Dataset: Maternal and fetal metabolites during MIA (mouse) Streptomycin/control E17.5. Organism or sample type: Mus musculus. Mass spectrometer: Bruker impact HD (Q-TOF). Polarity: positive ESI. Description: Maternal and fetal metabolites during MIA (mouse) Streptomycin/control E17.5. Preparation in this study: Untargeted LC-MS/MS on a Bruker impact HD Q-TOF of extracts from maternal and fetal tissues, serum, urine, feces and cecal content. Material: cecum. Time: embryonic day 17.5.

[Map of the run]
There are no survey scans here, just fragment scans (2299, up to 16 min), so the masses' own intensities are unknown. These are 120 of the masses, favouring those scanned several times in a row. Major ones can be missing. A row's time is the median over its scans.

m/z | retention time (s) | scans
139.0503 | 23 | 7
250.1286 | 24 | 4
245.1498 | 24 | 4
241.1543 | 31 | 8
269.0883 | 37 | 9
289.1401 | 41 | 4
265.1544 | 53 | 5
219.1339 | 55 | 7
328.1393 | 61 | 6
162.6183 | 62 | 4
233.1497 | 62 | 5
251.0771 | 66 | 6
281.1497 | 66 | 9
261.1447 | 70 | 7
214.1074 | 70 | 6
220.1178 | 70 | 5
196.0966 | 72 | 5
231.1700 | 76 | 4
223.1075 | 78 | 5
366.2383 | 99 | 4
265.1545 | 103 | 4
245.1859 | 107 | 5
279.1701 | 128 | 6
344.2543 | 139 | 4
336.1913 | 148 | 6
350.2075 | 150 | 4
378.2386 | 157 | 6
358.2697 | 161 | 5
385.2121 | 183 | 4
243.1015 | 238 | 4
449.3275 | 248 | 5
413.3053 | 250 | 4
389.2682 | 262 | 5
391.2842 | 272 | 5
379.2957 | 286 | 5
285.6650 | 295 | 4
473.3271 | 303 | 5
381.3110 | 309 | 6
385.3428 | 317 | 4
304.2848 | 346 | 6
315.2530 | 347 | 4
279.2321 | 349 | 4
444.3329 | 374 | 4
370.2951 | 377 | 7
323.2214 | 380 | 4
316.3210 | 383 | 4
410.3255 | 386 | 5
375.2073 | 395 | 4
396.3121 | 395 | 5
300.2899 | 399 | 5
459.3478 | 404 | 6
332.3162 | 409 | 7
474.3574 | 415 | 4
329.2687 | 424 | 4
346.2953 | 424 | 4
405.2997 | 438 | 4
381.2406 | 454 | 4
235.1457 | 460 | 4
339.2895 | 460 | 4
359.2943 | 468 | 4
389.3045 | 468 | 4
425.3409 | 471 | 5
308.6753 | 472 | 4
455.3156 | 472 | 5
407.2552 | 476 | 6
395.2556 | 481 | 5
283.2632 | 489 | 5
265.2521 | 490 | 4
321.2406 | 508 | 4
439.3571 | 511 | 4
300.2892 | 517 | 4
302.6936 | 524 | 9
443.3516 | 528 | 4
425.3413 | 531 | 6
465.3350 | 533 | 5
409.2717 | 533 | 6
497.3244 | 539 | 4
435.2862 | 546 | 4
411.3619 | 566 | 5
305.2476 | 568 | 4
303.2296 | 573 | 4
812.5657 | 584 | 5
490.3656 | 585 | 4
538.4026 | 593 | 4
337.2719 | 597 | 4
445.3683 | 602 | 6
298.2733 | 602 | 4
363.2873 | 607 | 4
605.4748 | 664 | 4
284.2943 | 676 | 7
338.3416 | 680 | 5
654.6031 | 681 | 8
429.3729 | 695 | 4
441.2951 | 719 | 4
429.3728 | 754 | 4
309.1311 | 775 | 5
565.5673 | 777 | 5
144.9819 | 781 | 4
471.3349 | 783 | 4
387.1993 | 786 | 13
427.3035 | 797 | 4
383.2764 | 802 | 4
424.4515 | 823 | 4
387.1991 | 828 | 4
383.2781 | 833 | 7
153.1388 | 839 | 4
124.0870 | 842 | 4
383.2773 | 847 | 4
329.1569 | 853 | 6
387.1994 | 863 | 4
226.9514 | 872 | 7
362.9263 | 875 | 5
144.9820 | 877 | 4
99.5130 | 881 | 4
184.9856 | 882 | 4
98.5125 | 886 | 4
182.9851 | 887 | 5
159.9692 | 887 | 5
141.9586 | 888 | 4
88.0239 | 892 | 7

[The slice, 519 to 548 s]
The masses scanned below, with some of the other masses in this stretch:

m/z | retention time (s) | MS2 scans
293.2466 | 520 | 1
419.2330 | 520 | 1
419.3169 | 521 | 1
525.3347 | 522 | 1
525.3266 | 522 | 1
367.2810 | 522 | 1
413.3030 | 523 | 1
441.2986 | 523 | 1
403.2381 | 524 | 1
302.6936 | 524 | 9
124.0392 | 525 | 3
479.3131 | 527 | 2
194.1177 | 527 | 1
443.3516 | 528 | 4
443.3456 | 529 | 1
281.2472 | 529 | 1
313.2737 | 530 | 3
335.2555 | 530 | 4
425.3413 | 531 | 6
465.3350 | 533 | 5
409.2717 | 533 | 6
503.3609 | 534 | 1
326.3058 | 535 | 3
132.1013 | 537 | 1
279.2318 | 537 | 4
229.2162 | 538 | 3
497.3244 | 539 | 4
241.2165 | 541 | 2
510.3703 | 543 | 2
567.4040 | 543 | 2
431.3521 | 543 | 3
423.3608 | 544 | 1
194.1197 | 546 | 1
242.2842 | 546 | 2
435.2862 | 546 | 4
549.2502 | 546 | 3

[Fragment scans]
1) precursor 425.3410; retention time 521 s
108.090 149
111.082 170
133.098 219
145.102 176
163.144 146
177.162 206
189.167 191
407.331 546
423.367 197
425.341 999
Precursor loses H2O to 407.331. The ion is C29H45O2+.

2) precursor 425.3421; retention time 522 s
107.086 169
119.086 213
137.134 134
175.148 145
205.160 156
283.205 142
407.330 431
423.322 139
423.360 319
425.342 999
Precursor loses H2O to 407.330. The ion is C29H45O2+.

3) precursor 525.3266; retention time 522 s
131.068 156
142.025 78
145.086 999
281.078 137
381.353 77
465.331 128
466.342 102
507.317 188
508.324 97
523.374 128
Precursor loses H2O to 507.317.

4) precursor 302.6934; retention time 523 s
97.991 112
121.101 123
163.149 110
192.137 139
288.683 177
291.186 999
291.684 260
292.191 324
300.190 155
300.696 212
No annotation.

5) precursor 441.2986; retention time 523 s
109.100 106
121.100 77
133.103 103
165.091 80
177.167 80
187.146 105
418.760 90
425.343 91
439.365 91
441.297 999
Ion formula probably C26H42NaO4+. This ion alone may not settle the call.

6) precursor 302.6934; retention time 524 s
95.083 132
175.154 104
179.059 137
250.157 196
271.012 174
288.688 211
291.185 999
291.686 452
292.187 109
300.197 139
No confident match or formula.

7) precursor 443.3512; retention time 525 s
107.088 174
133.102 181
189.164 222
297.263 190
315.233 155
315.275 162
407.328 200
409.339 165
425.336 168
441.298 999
Precursor loses 2 H2O to 407.328. Low-mass fragments fit 133.102 C10H13+.

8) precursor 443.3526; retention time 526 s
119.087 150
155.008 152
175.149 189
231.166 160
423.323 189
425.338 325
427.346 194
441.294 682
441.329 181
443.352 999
The ion is C29H47O3+.

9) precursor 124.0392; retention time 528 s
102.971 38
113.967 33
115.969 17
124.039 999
Ion formula probably C6H6NO2+.

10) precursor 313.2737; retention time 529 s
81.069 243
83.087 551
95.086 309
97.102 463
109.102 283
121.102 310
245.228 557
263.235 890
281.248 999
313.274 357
The ion is C19H37O3+.

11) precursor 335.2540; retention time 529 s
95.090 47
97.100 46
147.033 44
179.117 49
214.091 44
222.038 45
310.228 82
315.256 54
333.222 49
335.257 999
The ion is C19H36NaO3+. This ion alone may not settle the call.

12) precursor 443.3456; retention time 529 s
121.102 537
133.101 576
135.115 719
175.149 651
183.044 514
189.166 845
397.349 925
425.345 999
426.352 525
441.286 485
Low-mass fragments fit 133.101 C10H13+, 121.102 C9H13+.

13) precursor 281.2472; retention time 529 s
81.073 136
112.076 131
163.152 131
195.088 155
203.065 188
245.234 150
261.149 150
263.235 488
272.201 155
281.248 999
Precursor loses H2O to 263.235. Likely formula C18H32O2 ([M+H]+, ion C18H33O2+).

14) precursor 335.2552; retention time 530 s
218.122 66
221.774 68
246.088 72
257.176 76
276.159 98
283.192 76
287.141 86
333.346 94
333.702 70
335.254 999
The ion is C19H36NaO3+. This ion alone may not settle the call.

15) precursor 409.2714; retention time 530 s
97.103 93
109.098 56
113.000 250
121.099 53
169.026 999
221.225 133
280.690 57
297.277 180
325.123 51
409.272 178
Low-mass fragments fit 97.103 C7H13+. Formula candidates: C25H38NaO3+, score 0.08.

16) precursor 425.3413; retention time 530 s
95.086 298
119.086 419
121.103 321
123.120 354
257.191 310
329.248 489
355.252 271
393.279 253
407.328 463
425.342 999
Precursor loses H2O to 407.328. The ion is C29H45O2+.

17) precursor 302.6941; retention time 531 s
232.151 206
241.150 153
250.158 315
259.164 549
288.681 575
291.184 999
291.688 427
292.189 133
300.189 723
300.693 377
No confident match or formula.

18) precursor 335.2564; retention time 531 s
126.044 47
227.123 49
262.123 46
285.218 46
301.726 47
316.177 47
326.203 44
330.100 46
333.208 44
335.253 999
The ion is C19H36NaO3+. This ion alone may not settle the call.

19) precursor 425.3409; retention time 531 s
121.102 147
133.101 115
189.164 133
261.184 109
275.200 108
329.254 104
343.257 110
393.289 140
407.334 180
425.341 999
Ion formula probably C29H45O2+.

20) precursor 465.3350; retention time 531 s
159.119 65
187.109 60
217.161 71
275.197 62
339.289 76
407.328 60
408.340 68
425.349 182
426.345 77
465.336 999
The ion is C29H46NaO3+. This ion alone may not settle the call.

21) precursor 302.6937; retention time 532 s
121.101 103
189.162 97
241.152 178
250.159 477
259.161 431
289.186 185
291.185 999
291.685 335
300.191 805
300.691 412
Unassigned.

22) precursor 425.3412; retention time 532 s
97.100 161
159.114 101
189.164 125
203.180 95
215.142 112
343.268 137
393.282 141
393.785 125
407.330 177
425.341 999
Precursor loses H2O to 407.330. The ion is C29H45O2+.

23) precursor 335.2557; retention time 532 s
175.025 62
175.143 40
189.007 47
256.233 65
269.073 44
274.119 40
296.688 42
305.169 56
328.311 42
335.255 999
The ion is C19H36NaO3+. This ion alone may not settle the call.

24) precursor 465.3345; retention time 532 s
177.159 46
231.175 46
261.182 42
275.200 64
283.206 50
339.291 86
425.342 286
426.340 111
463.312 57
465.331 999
Likely formula C29H46O3 ([M+Na]+, ion C29H46NaO3+). This ion alone may not settle the call.

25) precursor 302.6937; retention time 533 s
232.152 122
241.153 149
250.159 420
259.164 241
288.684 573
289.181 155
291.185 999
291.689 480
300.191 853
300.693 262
No annotation.

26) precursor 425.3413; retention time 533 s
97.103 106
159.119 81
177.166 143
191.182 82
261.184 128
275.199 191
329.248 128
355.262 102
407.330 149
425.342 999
Precursor loses H2O to 407.330. The ion is C29H45O2+.

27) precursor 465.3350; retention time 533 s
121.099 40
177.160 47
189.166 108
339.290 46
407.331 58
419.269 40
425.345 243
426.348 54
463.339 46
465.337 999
Ion formula probably C29H46NaO3+.

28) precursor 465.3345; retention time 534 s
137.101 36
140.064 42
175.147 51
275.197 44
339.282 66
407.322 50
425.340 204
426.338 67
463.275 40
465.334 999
The ion is C29H46NaO3+. This ion alone may not settle the call.

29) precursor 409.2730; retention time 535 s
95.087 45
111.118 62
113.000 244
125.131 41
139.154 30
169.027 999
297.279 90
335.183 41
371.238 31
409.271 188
Ion formula probably C20H42O6P+.
Structure candidates for C20H41O6P [M+H]+, most likely first: CCCCCCCCCCCCCCCC1OCC(COP(=O)(O)OC)O1 (in silico), p=0.16; not listed, p=0.84

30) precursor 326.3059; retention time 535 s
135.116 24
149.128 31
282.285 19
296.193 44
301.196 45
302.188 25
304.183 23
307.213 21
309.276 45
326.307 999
Ion formula probably C20H40NO2+.

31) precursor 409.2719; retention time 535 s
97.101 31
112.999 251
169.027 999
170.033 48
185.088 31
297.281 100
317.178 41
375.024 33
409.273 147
Ion formula probably C20H42O6P+.
Structure candidates for C20H41O6P [M+H]+, most likely first: CCCCCCCCCCCCCCCC1OCC(COP(=O)(O)OC)O1 (in silico), p=0.16; not listed, p=0.84

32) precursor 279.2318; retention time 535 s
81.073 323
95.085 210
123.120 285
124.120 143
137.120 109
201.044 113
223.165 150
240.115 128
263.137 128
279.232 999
Ion formula probably C18H31O2+.

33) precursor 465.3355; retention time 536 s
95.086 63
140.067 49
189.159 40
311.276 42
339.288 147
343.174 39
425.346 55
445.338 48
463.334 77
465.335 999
The ion is C29H46NaO3+. This ion alone may not settle the call.

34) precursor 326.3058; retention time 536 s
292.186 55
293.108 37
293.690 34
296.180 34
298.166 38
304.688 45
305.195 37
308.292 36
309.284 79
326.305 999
The ion is C20H40NO2+.

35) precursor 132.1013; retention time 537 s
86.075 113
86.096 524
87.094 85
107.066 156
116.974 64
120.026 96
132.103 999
Precursor loses CH2O2 to 86.096. [M+H]+ of C6H13NO2; a weak lead is Leucine, CC(C)CC(N)C(=O)O or something close to it. A better scan would help confirm this.

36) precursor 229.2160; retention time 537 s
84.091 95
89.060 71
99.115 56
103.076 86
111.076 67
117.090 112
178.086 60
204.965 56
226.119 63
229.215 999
Likely formula C14H28O2 ([M+H]+, ion C14H29O2+).

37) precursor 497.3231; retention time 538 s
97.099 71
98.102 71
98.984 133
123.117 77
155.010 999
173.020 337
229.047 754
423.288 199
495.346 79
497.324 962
Probably LPG O-18:1, C24H49O8P, as [M+H]+.

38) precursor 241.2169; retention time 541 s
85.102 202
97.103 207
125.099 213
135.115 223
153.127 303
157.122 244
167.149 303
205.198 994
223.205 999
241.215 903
Precursor loses H2O to 223.205. The ion is C15H29O2+.

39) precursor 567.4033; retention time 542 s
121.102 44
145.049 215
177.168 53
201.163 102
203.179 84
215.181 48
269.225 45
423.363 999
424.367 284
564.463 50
Ion formula probably C36H55O5+.
Structure candidates for C36H56O6 [M+H-H2O]+, most likely first: CC1=C(O)C(=O)CC(OC2CC(C)(C)CC3C4=CCC5C6(C)CCC(O)C(C)(CO)C6CCC5(C)C4(C)CCC23C)O1, p=0.14; not listed, p=0.86

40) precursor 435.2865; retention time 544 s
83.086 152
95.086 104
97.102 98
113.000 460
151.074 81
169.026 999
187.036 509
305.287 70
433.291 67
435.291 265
Low-mass fragments fit 97.102 C7H13+, 95.086 C7H11+, 83.086 C6H11+.

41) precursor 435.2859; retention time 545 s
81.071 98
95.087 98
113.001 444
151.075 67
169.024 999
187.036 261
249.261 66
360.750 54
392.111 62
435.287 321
Low-mass fragments fit 95.087 C7H11+, 81.071 C6H9+.

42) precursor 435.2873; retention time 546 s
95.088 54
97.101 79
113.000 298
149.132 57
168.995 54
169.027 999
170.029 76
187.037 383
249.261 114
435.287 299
Low-mass fragments fit 149.132 C11H17+, 97.101 C7H13+.

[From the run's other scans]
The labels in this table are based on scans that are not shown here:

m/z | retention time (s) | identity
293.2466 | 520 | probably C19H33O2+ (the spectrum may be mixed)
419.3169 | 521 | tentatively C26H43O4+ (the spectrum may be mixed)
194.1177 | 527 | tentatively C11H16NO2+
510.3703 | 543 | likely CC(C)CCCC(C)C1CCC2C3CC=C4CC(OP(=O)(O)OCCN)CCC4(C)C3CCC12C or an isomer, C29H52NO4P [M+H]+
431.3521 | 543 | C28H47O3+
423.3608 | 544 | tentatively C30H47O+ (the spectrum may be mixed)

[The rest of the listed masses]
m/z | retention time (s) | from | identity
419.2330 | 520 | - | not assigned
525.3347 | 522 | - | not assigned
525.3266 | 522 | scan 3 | not assigned
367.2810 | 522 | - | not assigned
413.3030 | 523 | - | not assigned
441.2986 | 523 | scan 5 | tentatively C26H42NaO4+
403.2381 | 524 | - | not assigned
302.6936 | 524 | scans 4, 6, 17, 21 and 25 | not assigned
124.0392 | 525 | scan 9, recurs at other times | tentatively C6H6NO2+ (perhaps background, or a peak's tail)
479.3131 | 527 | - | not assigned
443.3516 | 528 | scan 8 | probably C29H47O3+
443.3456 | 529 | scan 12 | not assigned
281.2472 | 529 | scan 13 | probably C18H32O2 [M+H]+
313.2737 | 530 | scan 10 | C19H37O3+
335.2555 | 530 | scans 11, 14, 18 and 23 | probably C19H36NaO3+
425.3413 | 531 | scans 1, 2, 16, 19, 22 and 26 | probably C29H45O2+
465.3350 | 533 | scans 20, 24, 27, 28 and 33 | probably C29H46O3 [M+Na]+
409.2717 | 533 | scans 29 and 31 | tentatively C20H42O6P+
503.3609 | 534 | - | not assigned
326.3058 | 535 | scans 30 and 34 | tentatively C20H40NO2+
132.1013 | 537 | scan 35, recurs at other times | tentatively Leucine or an isomer, C6H13NO2 [M+H]+ (perhaps background, or a peak's tail)
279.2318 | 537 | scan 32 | tentatively C18H31O2+
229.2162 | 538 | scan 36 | probably C14H28O2 [M+H]+
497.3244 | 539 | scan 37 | likely LPG O-18:1, C24H49O8P [M+H]+
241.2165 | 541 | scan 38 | probably C15H29O2+
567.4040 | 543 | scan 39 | tentatively C36H55O5+
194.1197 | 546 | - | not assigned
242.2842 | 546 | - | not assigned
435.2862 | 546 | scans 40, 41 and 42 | not assigned
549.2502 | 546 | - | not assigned